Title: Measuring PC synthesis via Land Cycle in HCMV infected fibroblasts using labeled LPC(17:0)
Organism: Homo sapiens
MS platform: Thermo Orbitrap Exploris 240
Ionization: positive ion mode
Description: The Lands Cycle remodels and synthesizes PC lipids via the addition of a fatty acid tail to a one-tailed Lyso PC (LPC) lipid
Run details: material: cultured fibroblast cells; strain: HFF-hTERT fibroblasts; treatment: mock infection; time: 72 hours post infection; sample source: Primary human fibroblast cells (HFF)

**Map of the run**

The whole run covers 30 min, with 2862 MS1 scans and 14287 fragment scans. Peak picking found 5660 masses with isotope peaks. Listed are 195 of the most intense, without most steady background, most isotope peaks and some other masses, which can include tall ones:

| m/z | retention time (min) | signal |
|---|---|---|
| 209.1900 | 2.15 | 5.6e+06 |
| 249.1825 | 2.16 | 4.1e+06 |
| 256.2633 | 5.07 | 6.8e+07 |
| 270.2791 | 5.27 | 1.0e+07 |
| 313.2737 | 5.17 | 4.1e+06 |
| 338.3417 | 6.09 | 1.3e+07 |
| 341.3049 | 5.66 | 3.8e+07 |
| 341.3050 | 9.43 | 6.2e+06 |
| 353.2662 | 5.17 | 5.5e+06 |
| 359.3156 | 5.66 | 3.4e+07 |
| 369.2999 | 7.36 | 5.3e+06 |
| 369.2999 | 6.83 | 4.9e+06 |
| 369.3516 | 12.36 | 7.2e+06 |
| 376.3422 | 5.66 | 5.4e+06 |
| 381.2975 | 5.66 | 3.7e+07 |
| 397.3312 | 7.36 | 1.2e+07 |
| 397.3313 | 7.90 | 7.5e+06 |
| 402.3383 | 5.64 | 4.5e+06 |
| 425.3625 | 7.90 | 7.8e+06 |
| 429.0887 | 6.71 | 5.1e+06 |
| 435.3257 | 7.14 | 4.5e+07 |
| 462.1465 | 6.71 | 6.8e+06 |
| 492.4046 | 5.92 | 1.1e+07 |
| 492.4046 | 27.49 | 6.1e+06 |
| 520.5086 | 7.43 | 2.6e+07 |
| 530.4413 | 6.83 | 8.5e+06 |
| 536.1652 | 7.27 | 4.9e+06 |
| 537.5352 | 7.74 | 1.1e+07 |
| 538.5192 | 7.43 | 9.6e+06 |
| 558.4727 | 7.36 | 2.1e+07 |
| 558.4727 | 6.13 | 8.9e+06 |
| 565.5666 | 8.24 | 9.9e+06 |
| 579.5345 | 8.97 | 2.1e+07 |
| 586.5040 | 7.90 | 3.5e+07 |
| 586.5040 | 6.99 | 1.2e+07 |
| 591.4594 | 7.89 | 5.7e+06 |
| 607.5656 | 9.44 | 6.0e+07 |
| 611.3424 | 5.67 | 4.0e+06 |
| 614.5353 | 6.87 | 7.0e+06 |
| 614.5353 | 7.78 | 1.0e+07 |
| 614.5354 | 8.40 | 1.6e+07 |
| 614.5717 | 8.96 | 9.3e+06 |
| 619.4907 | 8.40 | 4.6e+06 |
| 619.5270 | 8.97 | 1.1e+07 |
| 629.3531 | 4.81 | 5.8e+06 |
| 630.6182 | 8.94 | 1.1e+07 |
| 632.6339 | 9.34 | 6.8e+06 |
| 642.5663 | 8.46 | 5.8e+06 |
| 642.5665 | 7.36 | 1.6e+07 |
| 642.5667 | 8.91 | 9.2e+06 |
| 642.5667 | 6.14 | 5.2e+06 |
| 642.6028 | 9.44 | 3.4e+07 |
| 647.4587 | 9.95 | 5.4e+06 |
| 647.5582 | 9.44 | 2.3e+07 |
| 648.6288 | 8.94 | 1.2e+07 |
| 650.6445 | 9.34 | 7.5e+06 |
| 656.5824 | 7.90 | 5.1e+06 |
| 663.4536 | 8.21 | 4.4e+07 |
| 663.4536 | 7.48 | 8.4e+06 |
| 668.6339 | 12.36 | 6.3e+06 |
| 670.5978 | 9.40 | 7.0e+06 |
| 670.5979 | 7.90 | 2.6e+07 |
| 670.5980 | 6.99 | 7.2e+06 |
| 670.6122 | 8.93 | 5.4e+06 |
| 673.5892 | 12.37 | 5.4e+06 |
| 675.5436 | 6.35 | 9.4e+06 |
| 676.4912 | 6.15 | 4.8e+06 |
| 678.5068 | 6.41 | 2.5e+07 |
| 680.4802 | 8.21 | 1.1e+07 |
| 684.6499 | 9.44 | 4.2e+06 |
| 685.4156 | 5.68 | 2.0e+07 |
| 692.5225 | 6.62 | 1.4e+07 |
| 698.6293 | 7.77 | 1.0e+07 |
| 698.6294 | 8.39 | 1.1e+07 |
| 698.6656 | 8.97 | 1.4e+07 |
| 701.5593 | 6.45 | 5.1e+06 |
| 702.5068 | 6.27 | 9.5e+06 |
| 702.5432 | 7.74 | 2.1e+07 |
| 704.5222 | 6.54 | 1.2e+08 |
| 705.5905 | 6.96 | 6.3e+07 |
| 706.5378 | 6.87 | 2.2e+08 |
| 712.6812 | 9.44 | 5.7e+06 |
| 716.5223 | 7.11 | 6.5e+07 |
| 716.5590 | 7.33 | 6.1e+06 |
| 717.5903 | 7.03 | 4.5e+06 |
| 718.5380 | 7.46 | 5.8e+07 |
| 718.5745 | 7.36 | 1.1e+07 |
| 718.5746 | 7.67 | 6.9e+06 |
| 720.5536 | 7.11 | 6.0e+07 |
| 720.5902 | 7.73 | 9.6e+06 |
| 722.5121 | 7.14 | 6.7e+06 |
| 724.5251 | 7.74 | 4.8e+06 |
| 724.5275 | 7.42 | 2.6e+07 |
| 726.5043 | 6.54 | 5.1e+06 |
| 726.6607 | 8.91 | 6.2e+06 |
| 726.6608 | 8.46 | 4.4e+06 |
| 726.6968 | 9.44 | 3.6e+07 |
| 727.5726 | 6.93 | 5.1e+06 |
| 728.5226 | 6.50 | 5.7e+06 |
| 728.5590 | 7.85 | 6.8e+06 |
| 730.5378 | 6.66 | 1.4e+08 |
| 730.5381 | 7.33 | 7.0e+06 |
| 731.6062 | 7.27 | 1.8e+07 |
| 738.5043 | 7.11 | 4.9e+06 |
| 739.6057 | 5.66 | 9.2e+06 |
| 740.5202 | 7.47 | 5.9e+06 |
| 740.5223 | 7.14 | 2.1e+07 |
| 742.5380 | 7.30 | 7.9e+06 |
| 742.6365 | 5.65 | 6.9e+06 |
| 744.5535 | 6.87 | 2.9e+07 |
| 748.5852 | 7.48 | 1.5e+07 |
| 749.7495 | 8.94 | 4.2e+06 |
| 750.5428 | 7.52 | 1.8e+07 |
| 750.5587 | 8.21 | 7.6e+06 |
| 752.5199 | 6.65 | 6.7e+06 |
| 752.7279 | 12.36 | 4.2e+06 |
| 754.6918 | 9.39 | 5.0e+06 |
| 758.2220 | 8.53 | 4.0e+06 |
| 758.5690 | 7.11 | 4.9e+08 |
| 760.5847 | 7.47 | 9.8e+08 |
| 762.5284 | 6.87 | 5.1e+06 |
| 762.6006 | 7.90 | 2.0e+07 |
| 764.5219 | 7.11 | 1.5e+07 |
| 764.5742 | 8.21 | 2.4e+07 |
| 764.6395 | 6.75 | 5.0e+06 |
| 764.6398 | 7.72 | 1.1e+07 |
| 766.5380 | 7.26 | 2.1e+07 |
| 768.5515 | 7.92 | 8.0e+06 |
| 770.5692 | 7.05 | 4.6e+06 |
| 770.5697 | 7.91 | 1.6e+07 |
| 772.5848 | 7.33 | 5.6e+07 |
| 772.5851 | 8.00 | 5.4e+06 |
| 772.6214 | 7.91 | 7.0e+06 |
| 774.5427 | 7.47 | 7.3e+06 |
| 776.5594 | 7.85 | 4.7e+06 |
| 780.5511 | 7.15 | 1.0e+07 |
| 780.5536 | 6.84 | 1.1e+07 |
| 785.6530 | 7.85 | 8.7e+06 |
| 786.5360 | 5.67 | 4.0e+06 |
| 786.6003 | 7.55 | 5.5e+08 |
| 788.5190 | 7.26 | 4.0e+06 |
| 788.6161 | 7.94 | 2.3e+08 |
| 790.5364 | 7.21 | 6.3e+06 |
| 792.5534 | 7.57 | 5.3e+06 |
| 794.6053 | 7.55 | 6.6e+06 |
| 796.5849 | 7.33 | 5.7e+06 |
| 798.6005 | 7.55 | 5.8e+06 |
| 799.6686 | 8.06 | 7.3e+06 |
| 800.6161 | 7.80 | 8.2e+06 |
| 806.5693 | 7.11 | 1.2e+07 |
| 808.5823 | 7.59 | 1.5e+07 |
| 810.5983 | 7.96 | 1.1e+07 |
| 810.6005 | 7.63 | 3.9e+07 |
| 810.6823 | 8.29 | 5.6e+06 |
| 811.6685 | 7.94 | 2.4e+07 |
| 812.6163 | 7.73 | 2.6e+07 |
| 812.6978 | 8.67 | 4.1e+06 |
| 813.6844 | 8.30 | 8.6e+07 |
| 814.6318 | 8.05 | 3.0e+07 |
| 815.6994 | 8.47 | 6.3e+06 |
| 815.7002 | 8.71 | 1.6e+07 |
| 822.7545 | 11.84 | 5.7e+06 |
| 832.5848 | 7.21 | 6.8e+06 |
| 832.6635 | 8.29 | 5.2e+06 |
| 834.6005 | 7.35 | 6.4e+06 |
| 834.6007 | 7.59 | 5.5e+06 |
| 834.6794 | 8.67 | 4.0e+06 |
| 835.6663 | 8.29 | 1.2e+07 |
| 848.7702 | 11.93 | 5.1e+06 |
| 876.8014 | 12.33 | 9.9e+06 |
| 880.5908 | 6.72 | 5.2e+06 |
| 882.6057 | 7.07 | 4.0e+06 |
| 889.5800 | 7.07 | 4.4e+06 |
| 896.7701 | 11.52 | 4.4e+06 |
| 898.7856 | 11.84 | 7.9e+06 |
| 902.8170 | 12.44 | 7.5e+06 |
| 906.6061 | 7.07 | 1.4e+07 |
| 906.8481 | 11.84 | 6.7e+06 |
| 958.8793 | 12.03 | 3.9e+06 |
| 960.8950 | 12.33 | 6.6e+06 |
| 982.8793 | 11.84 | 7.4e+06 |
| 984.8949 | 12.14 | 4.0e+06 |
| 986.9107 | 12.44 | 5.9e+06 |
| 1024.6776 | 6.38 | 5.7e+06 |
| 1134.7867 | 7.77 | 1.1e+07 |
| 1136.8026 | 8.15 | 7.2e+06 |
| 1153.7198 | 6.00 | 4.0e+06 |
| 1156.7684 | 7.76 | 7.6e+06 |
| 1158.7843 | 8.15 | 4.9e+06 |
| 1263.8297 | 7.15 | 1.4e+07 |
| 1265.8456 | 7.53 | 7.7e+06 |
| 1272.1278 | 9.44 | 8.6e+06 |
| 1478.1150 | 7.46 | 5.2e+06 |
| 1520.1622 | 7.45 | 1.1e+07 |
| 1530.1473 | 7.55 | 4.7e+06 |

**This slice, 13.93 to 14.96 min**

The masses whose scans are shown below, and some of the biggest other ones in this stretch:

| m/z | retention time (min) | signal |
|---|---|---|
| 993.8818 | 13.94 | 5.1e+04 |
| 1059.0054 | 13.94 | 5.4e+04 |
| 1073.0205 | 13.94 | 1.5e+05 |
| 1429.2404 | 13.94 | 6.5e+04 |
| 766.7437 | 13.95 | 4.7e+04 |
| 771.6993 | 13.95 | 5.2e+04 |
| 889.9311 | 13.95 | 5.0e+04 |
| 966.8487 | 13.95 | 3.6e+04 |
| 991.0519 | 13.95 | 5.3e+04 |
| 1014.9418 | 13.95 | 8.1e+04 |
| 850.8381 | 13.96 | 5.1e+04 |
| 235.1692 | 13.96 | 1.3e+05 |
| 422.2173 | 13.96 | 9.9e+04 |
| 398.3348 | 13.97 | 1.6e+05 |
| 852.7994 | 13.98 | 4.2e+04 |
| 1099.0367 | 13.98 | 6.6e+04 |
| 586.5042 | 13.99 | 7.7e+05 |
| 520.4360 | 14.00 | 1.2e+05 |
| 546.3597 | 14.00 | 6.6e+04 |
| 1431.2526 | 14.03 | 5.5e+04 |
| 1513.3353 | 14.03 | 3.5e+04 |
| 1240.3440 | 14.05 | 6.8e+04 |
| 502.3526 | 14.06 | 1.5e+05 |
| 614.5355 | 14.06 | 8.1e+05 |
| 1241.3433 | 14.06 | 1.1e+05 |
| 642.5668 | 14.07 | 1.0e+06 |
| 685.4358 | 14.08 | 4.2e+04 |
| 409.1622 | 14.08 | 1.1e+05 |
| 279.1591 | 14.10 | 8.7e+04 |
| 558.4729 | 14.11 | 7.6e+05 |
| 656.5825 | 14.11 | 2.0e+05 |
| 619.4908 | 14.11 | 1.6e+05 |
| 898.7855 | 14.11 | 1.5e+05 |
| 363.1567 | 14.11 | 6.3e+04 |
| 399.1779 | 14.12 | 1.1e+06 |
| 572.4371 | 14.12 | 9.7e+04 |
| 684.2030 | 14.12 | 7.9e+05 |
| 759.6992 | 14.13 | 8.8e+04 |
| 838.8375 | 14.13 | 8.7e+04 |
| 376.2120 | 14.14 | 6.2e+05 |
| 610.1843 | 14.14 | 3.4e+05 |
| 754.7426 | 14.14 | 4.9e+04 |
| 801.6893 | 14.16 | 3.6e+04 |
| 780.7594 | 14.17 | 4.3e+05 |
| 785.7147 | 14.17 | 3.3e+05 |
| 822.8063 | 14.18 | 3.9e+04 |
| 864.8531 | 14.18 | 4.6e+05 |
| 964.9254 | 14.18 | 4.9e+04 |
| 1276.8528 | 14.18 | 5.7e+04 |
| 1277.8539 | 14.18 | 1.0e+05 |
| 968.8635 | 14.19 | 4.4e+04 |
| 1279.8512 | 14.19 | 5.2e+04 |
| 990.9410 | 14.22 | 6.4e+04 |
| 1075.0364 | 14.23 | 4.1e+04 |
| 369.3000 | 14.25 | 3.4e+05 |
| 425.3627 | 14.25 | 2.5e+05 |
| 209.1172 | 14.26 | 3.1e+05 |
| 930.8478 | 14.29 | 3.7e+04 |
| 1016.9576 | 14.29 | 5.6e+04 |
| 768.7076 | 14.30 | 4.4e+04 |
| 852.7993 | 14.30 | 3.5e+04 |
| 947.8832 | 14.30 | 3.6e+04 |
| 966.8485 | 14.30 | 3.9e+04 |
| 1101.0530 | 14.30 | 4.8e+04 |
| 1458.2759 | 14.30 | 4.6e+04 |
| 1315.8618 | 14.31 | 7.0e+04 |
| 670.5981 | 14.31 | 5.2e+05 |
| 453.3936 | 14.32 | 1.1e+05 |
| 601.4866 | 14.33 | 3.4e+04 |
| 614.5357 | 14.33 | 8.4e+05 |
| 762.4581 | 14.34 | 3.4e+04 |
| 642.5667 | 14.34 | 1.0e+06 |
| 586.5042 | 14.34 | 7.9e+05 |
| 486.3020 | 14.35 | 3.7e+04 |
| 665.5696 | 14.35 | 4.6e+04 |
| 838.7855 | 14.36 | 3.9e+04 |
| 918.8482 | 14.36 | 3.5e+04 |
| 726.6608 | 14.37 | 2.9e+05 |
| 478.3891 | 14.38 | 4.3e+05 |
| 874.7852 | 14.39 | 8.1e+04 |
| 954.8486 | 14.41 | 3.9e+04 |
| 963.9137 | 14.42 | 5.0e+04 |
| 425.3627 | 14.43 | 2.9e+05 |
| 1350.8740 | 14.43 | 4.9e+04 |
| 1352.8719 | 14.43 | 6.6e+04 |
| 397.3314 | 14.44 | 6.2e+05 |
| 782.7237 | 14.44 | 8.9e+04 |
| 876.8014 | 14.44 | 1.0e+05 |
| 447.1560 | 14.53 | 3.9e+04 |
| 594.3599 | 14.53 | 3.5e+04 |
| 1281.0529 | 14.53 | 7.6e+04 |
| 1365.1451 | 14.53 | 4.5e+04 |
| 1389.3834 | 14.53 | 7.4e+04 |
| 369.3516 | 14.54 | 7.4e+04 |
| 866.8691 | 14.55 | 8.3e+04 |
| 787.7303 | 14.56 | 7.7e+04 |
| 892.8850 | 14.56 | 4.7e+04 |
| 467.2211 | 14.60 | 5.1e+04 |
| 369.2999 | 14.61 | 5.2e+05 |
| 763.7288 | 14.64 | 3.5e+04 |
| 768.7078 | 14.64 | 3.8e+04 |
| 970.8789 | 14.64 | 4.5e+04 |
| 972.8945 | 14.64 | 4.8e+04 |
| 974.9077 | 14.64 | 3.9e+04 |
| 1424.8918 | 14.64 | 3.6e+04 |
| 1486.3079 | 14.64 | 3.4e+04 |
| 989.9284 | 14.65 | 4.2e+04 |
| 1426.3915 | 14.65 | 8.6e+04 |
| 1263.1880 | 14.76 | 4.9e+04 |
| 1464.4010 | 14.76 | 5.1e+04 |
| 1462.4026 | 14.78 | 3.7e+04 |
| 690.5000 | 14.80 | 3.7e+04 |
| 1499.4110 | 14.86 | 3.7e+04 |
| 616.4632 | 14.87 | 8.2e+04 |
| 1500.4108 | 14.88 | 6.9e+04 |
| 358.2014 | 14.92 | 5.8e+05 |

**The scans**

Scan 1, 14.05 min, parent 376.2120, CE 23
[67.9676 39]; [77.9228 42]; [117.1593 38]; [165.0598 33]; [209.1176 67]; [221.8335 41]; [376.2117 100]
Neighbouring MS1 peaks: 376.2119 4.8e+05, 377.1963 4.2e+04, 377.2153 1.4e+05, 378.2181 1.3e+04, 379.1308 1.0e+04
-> Tentative composition C21H30NO5+. This scan alone may not settle the call.

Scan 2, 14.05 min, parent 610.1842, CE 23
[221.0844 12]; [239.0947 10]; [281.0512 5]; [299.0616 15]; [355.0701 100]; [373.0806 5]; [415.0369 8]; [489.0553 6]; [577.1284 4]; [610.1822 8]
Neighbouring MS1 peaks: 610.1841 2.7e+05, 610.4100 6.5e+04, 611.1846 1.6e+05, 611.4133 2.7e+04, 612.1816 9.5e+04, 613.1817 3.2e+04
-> Reads as siloxane background ion. (p = 0.95)

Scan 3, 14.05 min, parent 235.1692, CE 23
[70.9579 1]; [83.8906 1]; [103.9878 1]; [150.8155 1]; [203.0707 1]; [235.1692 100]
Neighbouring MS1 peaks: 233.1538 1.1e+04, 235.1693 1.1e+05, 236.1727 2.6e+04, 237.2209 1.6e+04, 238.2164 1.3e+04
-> Tentative composition C15H23O2+. This scan alone may not settle the call.

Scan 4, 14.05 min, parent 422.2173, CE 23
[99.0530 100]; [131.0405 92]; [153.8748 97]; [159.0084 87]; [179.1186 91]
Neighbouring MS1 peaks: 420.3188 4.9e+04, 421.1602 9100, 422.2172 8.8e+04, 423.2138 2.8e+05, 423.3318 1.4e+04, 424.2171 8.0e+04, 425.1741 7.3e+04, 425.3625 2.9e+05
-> Tentative composition C22H32NO7+. This scan alone may not settle the call. Some main peaks are unassigned, so the spectrum may be mixed.

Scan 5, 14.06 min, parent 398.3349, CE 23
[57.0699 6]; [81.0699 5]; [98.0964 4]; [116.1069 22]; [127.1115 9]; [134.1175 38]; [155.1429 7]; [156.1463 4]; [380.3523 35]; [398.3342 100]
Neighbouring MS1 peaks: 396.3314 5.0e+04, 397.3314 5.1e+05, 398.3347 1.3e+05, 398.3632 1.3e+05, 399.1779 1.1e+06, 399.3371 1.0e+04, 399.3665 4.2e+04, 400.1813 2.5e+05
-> Ion formula C24H45O4+; adduct and structure open. What was isolated is the M+1 isotope of that ion. The spectrum may be mixed.

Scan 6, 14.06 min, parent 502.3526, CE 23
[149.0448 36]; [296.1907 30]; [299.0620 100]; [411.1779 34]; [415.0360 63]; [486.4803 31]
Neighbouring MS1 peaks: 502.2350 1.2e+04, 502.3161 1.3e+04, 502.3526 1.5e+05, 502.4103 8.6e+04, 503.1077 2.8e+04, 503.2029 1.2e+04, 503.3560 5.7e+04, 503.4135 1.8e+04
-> Reads as siloxane background ion. This scan alone may not settle the call. (p = 0.93)

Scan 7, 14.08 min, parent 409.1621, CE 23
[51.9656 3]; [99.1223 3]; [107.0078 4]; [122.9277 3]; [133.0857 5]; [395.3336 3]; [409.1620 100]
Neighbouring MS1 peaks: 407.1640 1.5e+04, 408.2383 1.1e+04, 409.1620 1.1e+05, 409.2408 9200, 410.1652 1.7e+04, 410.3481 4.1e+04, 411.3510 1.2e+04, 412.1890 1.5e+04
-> Tentative composition C22H26NaO6+. Another ion of the same compound would help confirm this.

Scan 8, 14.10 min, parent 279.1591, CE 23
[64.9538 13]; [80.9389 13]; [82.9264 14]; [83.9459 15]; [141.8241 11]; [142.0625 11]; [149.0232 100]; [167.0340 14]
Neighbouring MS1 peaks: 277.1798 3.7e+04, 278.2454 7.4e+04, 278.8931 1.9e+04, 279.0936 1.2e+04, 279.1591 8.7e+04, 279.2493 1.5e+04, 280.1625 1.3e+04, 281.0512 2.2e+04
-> Likely formula C16H22O4 ([M+H]+, ion C16H23O4+). (p = 0.89).
Assigned peaks:
- 167.0340 C8H7O4+
- 149.0232 C8H5O3+
Chance of each structure for C16H22O4 [M+H]+:
- 18% Dibutyl phthalate, CCCCOC(=O)c1ccccc1C(=O)OCCCC
- 5% Diisobutyl phthalate, CC(C)COC(=O)c1ccccc1C(=O)OCC(C)C
- 77% something else

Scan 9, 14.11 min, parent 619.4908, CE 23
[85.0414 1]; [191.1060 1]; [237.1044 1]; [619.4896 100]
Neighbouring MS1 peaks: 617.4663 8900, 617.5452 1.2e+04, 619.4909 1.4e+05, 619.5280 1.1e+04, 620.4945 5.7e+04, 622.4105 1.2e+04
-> Ion formula C36H68NaO6+; adduct and structure open. Another ion of the same compound would help confirm this.

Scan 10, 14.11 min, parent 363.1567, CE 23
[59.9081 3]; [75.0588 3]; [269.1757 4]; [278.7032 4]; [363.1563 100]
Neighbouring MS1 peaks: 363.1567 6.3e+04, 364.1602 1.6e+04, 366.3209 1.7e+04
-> Tentative composition C21H24NaO4+. Another ion of the same compound would help confirm this.

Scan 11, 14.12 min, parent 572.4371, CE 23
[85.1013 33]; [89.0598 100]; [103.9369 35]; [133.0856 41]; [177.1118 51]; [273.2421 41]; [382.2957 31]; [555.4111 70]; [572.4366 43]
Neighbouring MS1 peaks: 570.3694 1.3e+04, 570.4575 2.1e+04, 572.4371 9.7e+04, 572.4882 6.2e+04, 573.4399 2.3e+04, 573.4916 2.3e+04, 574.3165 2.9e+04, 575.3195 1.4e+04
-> Likely formula C28H58O10 ([M+NH4]+, ion C28H62NO10+). (p = 0.93).
Assigned peaks:
- 572.4366 C28H62NO10+ precursor
- 555.4111 C28H59O10+ loss of NH3
- 273.2421 C16H33O3+
- 177.1118 C8H17O4+
- 133.0856 C6H13O3+
- 89.0598 C4H9O2+
- 85.1013 C6H13+
Chance of each structure for C28H58O10 [M+NH4]+:
- 28% CCCCCCCCCCOCCOCCOCCOCCOCCOCCOCCOCCOCCO
- 5% CC(C)CCCCCCCOCCOCCOCCOCCOCCOCCOCCOCCOCCO
- 67% something else

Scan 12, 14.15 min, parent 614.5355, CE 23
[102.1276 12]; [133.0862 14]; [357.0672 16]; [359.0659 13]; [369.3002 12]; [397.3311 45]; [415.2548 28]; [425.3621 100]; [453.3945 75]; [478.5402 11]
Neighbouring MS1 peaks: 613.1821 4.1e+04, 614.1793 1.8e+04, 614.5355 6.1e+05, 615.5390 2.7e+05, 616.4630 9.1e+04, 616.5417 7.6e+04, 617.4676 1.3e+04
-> Likely formula C36H68O6 ([M+NH4]+, ion C36H72NO6+). (p = 0.97).
Assigned peaks:
- 453.3945 C28H53O4+
- 425.3621 C26H49O4+
- 397.3311 C24H45O4+
- 369.3002 C22H41O4+

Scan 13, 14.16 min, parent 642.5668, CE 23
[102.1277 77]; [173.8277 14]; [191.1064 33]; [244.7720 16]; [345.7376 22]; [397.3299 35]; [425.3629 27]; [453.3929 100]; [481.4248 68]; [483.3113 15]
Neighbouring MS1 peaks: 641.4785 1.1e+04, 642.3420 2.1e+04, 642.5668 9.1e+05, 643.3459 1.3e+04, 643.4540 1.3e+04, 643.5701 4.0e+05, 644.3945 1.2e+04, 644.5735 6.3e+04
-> Ion formula C38H76NO6+; adduct and structure open. (p = 1.00).
Assigned peaks:
- 481.4248 C30H57O4+
- 453.3929 C28H53O4+
- 425.3629 C26H49O4+
- 397.3299 C24H45O4+
- 191.1064 C12H15O2+

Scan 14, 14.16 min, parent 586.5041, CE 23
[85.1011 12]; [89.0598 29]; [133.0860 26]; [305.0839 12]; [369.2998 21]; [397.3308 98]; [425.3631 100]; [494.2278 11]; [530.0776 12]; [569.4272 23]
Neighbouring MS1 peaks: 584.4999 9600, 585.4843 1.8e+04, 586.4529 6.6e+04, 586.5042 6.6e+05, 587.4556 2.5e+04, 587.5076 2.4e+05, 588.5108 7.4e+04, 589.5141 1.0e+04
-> Tentative composition C34H68NO6+.
Assigned peaks:
- 425.3631 C26H49O4+
- 397.3308 C24H45O4+
- 369.2998 C22H41O4+
- 85.1011 C6H13+

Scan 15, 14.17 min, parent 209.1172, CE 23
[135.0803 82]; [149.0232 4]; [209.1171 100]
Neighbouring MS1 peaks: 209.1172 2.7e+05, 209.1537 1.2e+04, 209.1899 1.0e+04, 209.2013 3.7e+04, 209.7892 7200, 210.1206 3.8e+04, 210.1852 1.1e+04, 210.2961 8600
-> Ion formula C12H17O3+; adduct and structure open. (p = 0.98).
Assigned peaks:
- 209.1171 C12H17O3+ precursor
- 135.0803 C9H11O+ loss of C3H6O2

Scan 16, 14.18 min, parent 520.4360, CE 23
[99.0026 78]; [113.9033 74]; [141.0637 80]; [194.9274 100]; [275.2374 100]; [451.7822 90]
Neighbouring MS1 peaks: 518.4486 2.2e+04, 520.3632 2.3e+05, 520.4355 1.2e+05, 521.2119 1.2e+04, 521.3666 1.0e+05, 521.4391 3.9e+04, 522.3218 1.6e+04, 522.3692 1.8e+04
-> Tentative composition C32H58NO4+. Some main peaks are unassigned, so the spectrum may be mixed. The spectrum may be mixed.

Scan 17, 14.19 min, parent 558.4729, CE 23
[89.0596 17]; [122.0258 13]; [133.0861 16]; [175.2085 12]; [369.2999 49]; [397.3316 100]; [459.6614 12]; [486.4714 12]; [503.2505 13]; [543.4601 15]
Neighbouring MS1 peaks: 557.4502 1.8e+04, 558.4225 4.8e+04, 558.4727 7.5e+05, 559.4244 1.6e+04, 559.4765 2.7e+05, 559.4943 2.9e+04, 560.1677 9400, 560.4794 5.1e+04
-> Likely formula C32H60O6 ([M+NH4]+, ion C32H64NO6+). (p = 0.93). Likely class: Glycerolipids. This scan alone may not settle the call.
Assigned peaks:
- 397.3316 C24H45O4+
- 369.2999 C22H41O4+

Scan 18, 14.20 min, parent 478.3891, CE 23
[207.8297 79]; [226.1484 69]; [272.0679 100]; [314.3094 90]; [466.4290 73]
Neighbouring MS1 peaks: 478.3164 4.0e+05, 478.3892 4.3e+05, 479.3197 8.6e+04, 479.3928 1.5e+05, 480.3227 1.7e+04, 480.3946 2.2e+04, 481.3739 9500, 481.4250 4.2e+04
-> Tentative composition C29H52NO4+. Some main peaks are unassigned, so the spectrum may be mixed.

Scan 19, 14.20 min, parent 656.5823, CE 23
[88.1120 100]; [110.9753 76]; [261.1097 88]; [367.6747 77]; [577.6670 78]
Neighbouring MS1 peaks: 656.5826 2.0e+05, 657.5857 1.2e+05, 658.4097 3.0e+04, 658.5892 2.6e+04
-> Tentative composition C39H78NO6+. This scan alone may not settle the call. Some main peaks are unassigned, so the spectrum may be mixed.

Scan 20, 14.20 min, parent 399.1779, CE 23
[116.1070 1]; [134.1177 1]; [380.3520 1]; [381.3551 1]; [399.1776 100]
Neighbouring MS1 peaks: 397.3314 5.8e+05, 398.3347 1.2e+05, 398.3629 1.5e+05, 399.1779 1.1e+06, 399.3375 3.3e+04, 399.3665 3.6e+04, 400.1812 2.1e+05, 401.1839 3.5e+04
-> Tentative composition C21H28NaO6+. Another ion of the same compound would help confirm this.

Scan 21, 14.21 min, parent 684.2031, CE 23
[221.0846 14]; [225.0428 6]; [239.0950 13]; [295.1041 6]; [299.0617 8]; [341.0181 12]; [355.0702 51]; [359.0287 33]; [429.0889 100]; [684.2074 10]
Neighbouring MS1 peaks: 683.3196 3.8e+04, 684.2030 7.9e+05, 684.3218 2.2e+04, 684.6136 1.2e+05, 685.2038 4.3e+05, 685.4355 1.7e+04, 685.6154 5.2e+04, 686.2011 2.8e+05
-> Reads as siloxane background ion. (p = 0.95)

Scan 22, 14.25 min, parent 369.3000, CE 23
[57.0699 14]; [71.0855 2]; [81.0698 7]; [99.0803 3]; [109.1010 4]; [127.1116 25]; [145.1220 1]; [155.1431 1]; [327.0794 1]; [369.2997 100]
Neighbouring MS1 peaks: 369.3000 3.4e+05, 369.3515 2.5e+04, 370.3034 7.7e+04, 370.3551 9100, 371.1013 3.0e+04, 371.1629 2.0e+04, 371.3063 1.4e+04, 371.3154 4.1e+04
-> Ion formula C22H41O4+; adduct and structure open. (p = 1.00).
Assigned peaks:
- 369.2997 C22H41O4+ precursor
- 155.1431 C10H19O+
- 145.1220 C8H17O2+
- 127.1116 C8H15O+
- 109.1010 C8H13+
- 99.0803 C6H11O+
- 81.0698 C6H9+
- 71.0855 C5H11+
- 57.0699 C4H9+

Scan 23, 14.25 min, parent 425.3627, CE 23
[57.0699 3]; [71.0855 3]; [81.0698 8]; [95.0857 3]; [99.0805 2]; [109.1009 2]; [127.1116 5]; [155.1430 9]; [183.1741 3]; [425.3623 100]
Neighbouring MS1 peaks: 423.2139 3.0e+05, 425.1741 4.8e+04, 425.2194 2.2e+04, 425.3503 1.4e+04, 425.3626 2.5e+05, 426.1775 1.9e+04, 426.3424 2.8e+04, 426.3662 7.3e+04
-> Ion formula C26H49O4+; adduct and structure open. May be an in-source fragment. (p = 1.00).
Assigned peaks:
- 425.3623 C26H49O4+ precursor
- 183.1741 C12H23O+
- 155.1430 C10H19O+
- 127.1116 C8H15O+
- 109.1009 C8H13+
- 99.0805 C6H11O+
- 95.0857 C7H11+
- 81.0698 C6H9+
- 71.0855 C5H11+
- 57.0699 C4H9+

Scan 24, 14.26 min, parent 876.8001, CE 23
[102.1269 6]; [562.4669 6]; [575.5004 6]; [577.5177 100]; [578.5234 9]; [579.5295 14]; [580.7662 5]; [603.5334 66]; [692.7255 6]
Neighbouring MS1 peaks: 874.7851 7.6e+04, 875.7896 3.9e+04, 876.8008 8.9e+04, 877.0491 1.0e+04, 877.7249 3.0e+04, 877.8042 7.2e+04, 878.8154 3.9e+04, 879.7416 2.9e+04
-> triacylglycerol; TG 52:2; C55H102O6; [M+NH4]+. Sum composition; the individual chains are not resolved.
Assigned peaks:
- 603.5334 C39H71O4+
- 577.5177 C37H69O4+
- 102.1269 C6H16N+

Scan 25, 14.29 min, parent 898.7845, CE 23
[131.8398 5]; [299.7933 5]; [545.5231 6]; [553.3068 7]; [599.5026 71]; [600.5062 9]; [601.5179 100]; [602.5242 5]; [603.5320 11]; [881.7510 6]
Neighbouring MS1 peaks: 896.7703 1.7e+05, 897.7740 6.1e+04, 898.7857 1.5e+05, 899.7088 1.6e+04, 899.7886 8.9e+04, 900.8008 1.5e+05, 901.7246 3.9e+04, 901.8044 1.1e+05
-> triacylglycerol; TG 54:5; C57H100O6; [M+NH4]+.
Assigned peaks:
- 601.5179 C39H69O4+
- 599.5026 C39H67O4+

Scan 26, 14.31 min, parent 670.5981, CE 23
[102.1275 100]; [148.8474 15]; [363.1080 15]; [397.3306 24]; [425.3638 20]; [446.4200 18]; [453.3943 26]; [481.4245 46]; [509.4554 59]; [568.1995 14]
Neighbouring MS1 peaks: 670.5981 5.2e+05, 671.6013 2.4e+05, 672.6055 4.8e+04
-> Ion formula C40H80NO6+; adduct and structure open. (p = 0.99). Likely class: Glycerolipids.
Assigned peaks:
- 509.4554 C32H61O4+
- 481.4245 C30H57O4+
- 453.3943 C28H53O4+
- 446.4200 C26H56NO4+
- 397.3306 C24H45O4+

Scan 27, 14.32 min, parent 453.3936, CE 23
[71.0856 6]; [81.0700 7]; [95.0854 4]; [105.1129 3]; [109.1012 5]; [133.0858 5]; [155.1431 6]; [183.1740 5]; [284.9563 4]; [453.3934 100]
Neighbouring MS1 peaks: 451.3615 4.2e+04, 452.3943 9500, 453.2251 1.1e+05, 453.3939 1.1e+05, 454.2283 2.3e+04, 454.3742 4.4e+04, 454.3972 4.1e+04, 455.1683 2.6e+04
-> Ion formula C28H53O4+; adduct and structure open. (p = 0.98).
Assigned peaks:
- 453.3934 C28H53O4+ precursor
- 183.1740 C12H23O+
- 155.1431 C10H19O+
- 109.1012 C8H13+
- 95.0854 C7H11+
- 81.0700 C6H9+
- 71.0856 C5H11+

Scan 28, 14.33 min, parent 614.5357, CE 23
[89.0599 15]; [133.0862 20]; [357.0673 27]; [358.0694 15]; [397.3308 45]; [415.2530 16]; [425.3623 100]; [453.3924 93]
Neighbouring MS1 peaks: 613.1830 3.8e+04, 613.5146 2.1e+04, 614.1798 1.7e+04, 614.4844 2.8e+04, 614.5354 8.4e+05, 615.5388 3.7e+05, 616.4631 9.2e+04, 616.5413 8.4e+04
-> Likely formula C36H68O6 ([M+NH4]+, ion C36H72NO6+). (p = 0.98).
Assigned peaks:
- 453.3924 C28H53O4+
- 425.3623 C26H49O4+
- 397.3308 C24H45O4+

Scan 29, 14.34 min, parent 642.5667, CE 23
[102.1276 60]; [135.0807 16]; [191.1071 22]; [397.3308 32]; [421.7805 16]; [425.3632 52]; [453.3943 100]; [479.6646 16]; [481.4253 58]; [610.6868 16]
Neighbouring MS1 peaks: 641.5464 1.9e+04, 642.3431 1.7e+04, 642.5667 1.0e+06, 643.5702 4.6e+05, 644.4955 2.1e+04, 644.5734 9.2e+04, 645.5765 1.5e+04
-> Ion formula C38H76NO6+; adduct and structure open. (p = 1.00).
Assigned peaks:
- 481.4253 C30H57O4+
- 453.3943 C28H53O4+
- 425.3632 C26H49O4+
- 397.3308 C24H45O4+
- 191.1071 C12H15O2+
- 135.0807 C9H11O+

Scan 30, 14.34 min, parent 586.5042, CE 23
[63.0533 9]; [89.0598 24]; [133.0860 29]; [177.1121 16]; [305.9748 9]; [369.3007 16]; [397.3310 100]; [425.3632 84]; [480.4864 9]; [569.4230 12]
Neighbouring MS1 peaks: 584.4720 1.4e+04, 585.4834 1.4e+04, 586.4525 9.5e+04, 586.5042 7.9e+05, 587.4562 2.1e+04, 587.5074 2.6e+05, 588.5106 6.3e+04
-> Tentative composition C34H68NO6+.
Assigned peaks:
- 425.3632 C26H49O4+
- 397.3310 C24H45O4+
- 369.3007 C22H41O4+

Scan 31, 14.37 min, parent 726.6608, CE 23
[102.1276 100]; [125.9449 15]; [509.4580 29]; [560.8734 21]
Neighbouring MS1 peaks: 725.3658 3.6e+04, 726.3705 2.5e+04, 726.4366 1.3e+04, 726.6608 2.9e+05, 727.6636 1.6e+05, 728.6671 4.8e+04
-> Ion formula C44H88NO6+; adduct and structure open. (p = 0.91)

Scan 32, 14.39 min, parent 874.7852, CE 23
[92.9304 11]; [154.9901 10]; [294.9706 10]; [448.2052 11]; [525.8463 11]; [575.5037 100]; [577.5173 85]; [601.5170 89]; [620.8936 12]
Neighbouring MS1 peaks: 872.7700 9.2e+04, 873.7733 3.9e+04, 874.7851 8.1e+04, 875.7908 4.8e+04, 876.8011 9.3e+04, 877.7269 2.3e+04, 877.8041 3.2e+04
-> Level 3: TG 52:3 | C55H100O6 | [M+NH4]+.
Assigned peaks:
- 601.5170 C39H69O4+
- 577.5173 C37H69O4+
- 575.5037 C37H67O4+

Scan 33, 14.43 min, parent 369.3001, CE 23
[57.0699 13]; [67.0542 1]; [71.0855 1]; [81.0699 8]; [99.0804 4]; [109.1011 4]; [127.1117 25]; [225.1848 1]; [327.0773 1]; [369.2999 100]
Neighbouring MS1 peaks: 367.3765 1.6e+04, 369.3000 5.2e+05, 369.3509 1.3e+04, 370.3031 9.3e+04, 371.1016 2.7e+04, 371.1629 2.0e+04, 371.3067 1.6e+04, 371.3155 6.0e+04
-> Ion formula C22H41O4+; adduct and structure open. May be an in-source fragment. (p = 1.00).
Assigned peaks:
- 369.2999 C22H41O4+ precursor
- 225.1848 C14H25O2+
- 127.1117 C8H15O+
- 109.1011 C8H13+
- 99.0804 C6H11O+
- 81.0699 C6H9+
- 71.0855 C5H11+
- 67.0542 C5H7+
- 57.0699 C4H9+

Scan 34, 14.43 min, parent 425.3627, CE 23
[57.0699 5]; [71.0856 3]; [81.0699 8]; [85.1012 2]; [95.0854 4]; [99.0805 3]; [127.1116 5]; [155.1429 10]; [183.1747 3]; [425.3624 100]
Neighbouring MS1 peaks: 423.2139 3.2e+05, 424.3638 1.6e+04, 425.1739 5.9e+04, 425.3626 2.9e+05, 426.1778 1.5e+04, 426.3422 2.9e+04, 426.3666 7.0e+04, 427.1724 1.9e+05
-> Ion formula C26H49O4+; adduct and structure open. May be an in-source fragment. (p = 1.00).
Assigned peaks:
- 425.3624 C26H49O4+ precursor
- 183.1747 C12H23O+
- 155.1429 C10H19O+
- 127.1116 C8H15O+
- 99.0805 C6H11O+
- 95.0854 C7H11+
- 85.1012 C6H13+
- 81.0699 C6H9+
- 71.0856 C5H11+
- 57.0699 C4H9+

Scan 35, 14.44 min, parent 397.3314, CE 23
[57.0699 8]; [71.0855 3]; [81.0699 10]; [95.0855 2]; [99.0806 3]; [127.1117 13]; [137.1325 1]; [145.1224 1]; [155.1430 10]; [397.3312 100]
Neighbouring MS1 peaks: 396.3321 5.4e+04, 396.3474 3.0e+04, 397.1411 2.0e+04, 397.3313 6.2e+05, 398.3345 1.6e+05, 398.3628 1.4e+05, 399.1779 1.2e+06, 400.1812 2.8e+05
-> Ion formula C24H45O4+; adduct and structure open. (p = 0.99). Likely class: Fatty Acyls. May be an in-source fragment.
Assigned peaks:
- 397.3312 C24H45O4+ precursor
- 155.1430 C10H19O+
- 145.1224 C8H17O2+
- 137.1325 C10H17+
- 127.1117 C8H15O+
- 99.0806 C6H11O+
- 95.0855 C7H11+
- 81.0699 C6H9+
- 71.0855 C5H11+
- 57.0699 C4H9+

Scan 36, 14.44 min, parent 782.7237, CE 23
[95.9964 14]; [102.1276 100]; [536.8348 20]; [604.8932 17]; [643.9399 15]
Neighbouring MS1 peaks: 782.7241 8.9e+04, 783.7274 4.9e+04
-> Ion formula C48H96NO6+; adduct and structure open. (p = 0.92)

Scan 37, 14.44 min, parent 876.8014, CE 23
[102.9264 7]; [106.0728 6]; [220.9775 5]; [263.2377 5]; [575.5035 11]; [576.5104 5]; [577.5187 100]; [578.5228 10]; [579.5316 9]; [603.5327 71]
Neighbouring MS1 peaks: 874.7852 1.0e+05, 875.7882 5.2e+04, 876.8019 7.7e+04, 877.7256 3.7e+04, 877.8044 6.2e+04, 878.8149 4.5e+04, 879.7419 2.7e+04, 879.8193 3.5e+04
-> Level 3: TG 52:2 | C55H102O6 | [M+NH4]+.
Assigned peaks:
- 603.5327 C39H71O4+
- 577.5187 C37H69O4+
- 575.5035 C37H67O4+
- 263.2377 C18H31O+

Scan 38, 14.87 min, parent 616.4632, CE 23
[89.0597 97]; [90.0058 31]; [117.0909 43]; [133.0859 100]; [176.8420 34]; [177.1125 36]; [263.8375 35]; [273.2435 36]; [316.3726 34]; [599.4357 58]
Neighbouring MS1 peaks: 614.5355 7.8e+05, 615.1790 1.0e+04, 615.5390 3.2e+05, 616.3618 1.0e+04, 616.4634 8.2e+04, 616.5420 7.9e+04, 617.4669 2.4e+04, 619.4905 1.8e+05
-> Likely formula C30H62O11 ([M+NH4]+, ion C30H66NO11+). (p = 0.92). Likely class: Organooxygen compounds.
Assigned peaks:
- 599.4357 C30H63O11+ loss of NH3
- 177.1125 C8H17O4+
- 133.0859 C6H13O3+
- 117.0909 C6H13O2+
- 89.0597 C4H9O2+
Chance of each structure for C30H62O11 [M+NH4]+:
- 51% CCCCCCCCCCOCCOCCOCCOCCOCCOCCOCCOCCOCCOCCO
- 49% something else

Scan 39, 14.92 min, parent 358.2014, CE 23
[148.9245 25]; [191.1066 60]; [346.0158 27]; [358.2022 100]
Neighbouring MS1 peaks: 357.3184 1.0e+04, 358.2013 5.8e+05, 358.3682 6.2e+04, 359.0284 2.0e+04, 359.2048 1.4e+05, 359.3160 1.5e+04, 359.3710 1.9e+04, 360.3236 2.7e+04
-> Ion formula C21H28NO4+; adduct and structure open. (p = 0.92).
Assigned peaks:
- 358.2022 C21H28NO4+ precursor
- 191.1066 C12H15O2+

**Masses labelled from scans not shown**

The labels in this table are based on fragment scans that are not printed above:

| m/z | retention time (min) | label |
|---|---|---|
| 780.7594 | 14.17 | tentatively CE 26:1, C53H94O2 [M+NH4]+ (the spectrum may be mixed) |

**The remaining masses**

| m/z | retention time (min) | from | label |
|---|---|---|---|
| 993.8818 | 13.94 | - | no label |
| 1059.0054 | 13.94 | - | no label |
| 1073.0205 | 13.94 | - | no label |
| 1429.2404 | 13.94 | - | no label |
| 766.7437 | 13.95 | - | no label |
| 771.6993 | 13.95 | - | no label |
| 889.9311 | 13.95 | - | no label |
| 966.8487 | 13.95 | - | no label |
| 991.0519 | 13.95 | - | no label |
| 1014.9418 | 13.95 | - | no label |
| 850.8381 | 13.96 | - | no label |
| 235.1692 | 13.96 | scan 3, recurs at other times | tentatively C15H23O2+ (perhaps background, or a peak's tail) |
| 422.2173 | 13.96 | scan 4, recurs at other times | tentatively C22H32NO7+ (the spectrum may be mixed) (perhaps background, or a peak's tail) |
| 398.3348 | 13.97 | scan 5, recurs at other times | perhaps an isotope peak of C24H45O4+ (perhaps background, or a peak's tail) |
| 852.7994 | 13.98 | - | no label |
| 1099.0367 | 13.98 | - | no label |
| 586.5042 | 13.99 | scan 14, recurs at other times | tentatively C34H68NO6+ (perhaps background, or a peak's tail) |
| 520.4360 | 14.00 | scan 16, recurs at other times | tentatively C32H58NO4+ (the spectrum may be mixed) (perhaps background, or a peak's tail) |
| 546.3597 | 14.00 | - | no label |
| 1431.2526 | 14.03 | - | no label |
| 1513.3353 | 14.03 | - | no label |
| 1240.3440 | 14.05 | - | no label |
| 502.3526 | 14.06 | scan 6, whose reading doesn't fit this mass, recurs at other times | no label (perhaps background, or a peak's tail) |
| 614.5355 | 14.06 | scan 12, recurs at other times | probably C36H68O6 [M+NH4]+ (perhaps background, or a peak's tail) |
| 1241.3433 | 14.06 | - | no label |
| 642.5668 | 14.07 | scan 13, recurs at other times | C38H76NO6+ (perhaps background, or a peak's tail) |
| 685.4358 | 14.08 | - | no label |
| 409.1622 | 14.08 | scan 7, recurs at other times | tentatively C22H26NaO6+ (perhaps background, or a peak's tail) |
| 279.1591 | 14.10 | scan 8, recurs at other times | probably C16H22O4 [M+H]+ (perhaps background, or a peak's tail) |
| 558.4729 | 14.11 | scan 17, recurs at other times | probably C32H60O6 [M+NH4]+ (perhaps background, or a peak's tail) |
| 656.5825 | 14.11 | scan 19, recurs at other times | tentatively C39H78NO6+ (the spectrum may be mixed) (perhaps background, or a peak's tail) |
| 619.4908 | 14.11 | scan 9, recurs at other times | probably C36H68NaO6+ (perhaps background, or a peak's tail) |
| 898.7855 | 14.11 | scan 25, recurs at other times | TG 54:5, C57H100O6 [M+NH4]+ (perhaps background, or a peak's tail) |
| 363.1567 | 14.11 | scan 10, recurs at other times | tentatively C21H24NaO4+ (perhaps background, or a peak's tail) |
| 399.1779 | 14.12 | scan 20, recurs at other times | tentatively C21H28NaO6+ (perhaps background, or a peak's tail) |
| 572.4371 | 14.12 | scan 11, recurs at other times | probably C28H58O10 [M+NH4]+ (perhaps background, or a peak's tail) |
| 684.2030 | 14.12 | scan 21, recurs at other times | probably a siloxane background ion (perhaps background, or a peak's tail) |
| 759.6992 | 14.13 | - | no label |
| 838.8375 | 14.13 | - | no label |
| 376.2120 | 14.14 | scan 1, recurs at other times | tentatively C21H30NO5+ (perhaps background, or a peak's tail) |
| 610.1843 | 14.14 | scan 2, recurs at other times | probably a siloxane background ion (perhaps background, or a peak's tail) |
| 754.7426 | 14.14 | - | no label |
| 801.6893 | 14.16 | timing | probably [M+K]+ of the molecule that gives 780.7594 (tentatively CE 26:1) |
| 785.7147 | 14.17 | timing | probably [M+Na]+ of the molecule that gives 780.7594 (tentatively CE 26:1) |
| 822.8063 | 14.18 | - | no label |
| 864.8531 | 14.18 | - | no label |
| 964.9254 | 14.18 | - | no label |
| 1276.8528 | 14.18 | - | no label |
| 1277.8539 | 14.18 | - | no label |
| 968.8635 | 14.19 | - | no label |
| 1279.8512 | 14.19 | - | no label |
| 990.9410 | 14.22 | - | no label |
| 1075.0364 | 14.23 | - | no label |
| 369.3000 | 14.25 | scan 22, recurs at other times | C22H41O4+ (perhaps background, or a peak's tail) |
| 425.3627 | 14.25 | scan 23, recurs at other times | C26H49O4+ (perhaps background, or a peak's tail) |
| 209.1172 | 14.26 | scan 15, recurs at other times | C12H17O3+ (perhaps background, or a peak's tail) |
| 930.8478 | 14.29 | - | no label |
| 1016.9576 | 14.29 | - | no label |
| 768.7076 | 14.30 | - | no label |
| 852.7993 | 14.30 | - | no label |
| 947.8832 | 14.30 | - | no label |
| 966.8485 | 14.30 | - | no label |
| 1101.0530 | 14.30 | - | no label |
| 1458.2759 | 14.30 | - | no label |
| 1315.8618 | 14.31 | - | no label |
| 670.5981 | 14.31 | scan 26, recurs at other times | C40H80NO6+ (perhaps background, or a peak's tail) |
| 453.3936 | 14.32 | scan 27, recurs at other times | C28H53O4+ (perhaps background, or a peak's tail) |
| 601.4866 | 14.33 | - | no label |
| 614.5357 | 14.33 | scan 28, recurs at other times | probably C36H68O6 [M+NH4]+ (perhaps background, or a peak's tail) |
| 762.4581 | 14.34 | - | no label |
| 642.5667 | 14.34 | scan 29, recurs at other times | C38H76NO6+ (perhaps background, or a peak's tail) |
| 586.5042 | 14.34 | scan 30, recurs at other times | tentatively C34H68NO6+ (perhaps background, or a peak's tail) |
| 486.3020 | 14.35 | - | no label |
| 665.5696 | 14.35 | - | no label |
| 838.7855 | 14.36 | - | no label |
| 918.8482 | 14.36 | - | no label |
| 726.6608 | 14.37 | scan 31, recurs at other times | C44H88NO6+ (perhaps background, or a peak's tail) |
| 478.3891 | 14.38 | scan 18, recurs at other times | tentatively C29H52NO4+ (the spectrum may be mixed) (perhaps background, or a peak's tail) |
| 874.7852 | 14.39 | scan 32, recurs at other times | TG 52:3, C55H100O6 [M+NH4]+ (perhaps background, or a peak's tail) |
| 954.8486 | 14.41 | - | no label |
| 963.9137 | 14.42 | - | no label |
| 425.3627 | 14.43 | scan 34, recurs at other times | C26H49O4+ (perhaps background, or a peak's tail) |
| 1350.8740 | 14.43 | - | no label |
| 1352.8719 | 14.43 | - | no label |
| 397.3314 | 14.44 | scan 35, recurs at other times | C24H45O4+ (perhaps background, or a peak's tail) |
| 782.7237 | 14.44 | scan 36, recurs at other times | C48H96NO6+ (perhaps background, or a peak's tail) |
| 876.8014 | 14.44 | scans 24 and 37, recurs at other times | TG 52:2, C55H102O6 [M+NH4]+ (perhaps background, or a peak's tail) |
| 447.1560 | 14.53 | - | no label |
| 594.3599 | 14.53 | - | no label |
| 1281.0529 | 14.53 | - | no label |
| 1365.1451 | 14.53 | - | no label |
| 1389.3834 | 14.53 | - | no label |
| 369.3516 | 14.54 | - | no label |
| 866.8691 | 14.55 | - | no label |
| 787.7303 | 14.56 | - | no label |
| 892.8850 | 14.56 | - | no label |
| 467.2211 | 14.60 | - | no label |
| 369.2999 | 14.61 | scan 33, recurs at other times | C22H41O4+ (perhaps background, or a peak's tail) |
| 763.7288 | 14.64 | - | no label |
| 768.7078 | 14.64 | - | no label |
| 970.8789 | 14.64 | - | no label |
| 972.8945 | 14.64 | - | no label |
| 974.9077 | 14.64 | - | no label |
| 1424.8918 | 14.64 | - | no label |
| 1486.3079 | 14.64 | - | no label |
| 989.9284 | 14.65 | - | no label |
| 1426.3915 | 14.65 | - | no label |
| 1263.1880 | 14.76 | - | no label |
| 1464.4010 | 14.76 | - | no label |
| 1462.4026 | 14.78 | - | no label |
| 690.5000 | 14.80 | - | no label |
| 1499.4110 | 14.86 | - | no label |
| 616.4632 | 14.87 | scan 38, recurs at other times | probably C30H62O11 [M+NH4]+ (perhaps background, or a peak's tail) |
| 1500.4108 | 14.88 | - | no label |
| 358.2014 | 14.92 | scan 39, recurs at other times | C21H28NO4+ (perhaps background, or a peak's tail) |

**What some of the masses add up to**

- At 14.17 min, 3 masses probably come from one molecule, tentatively CE 26:1 (C53H94O2): 780.7594 [M+NH4]+, 785.7147 [M+Na]+ and 801.6893 [M+K]+.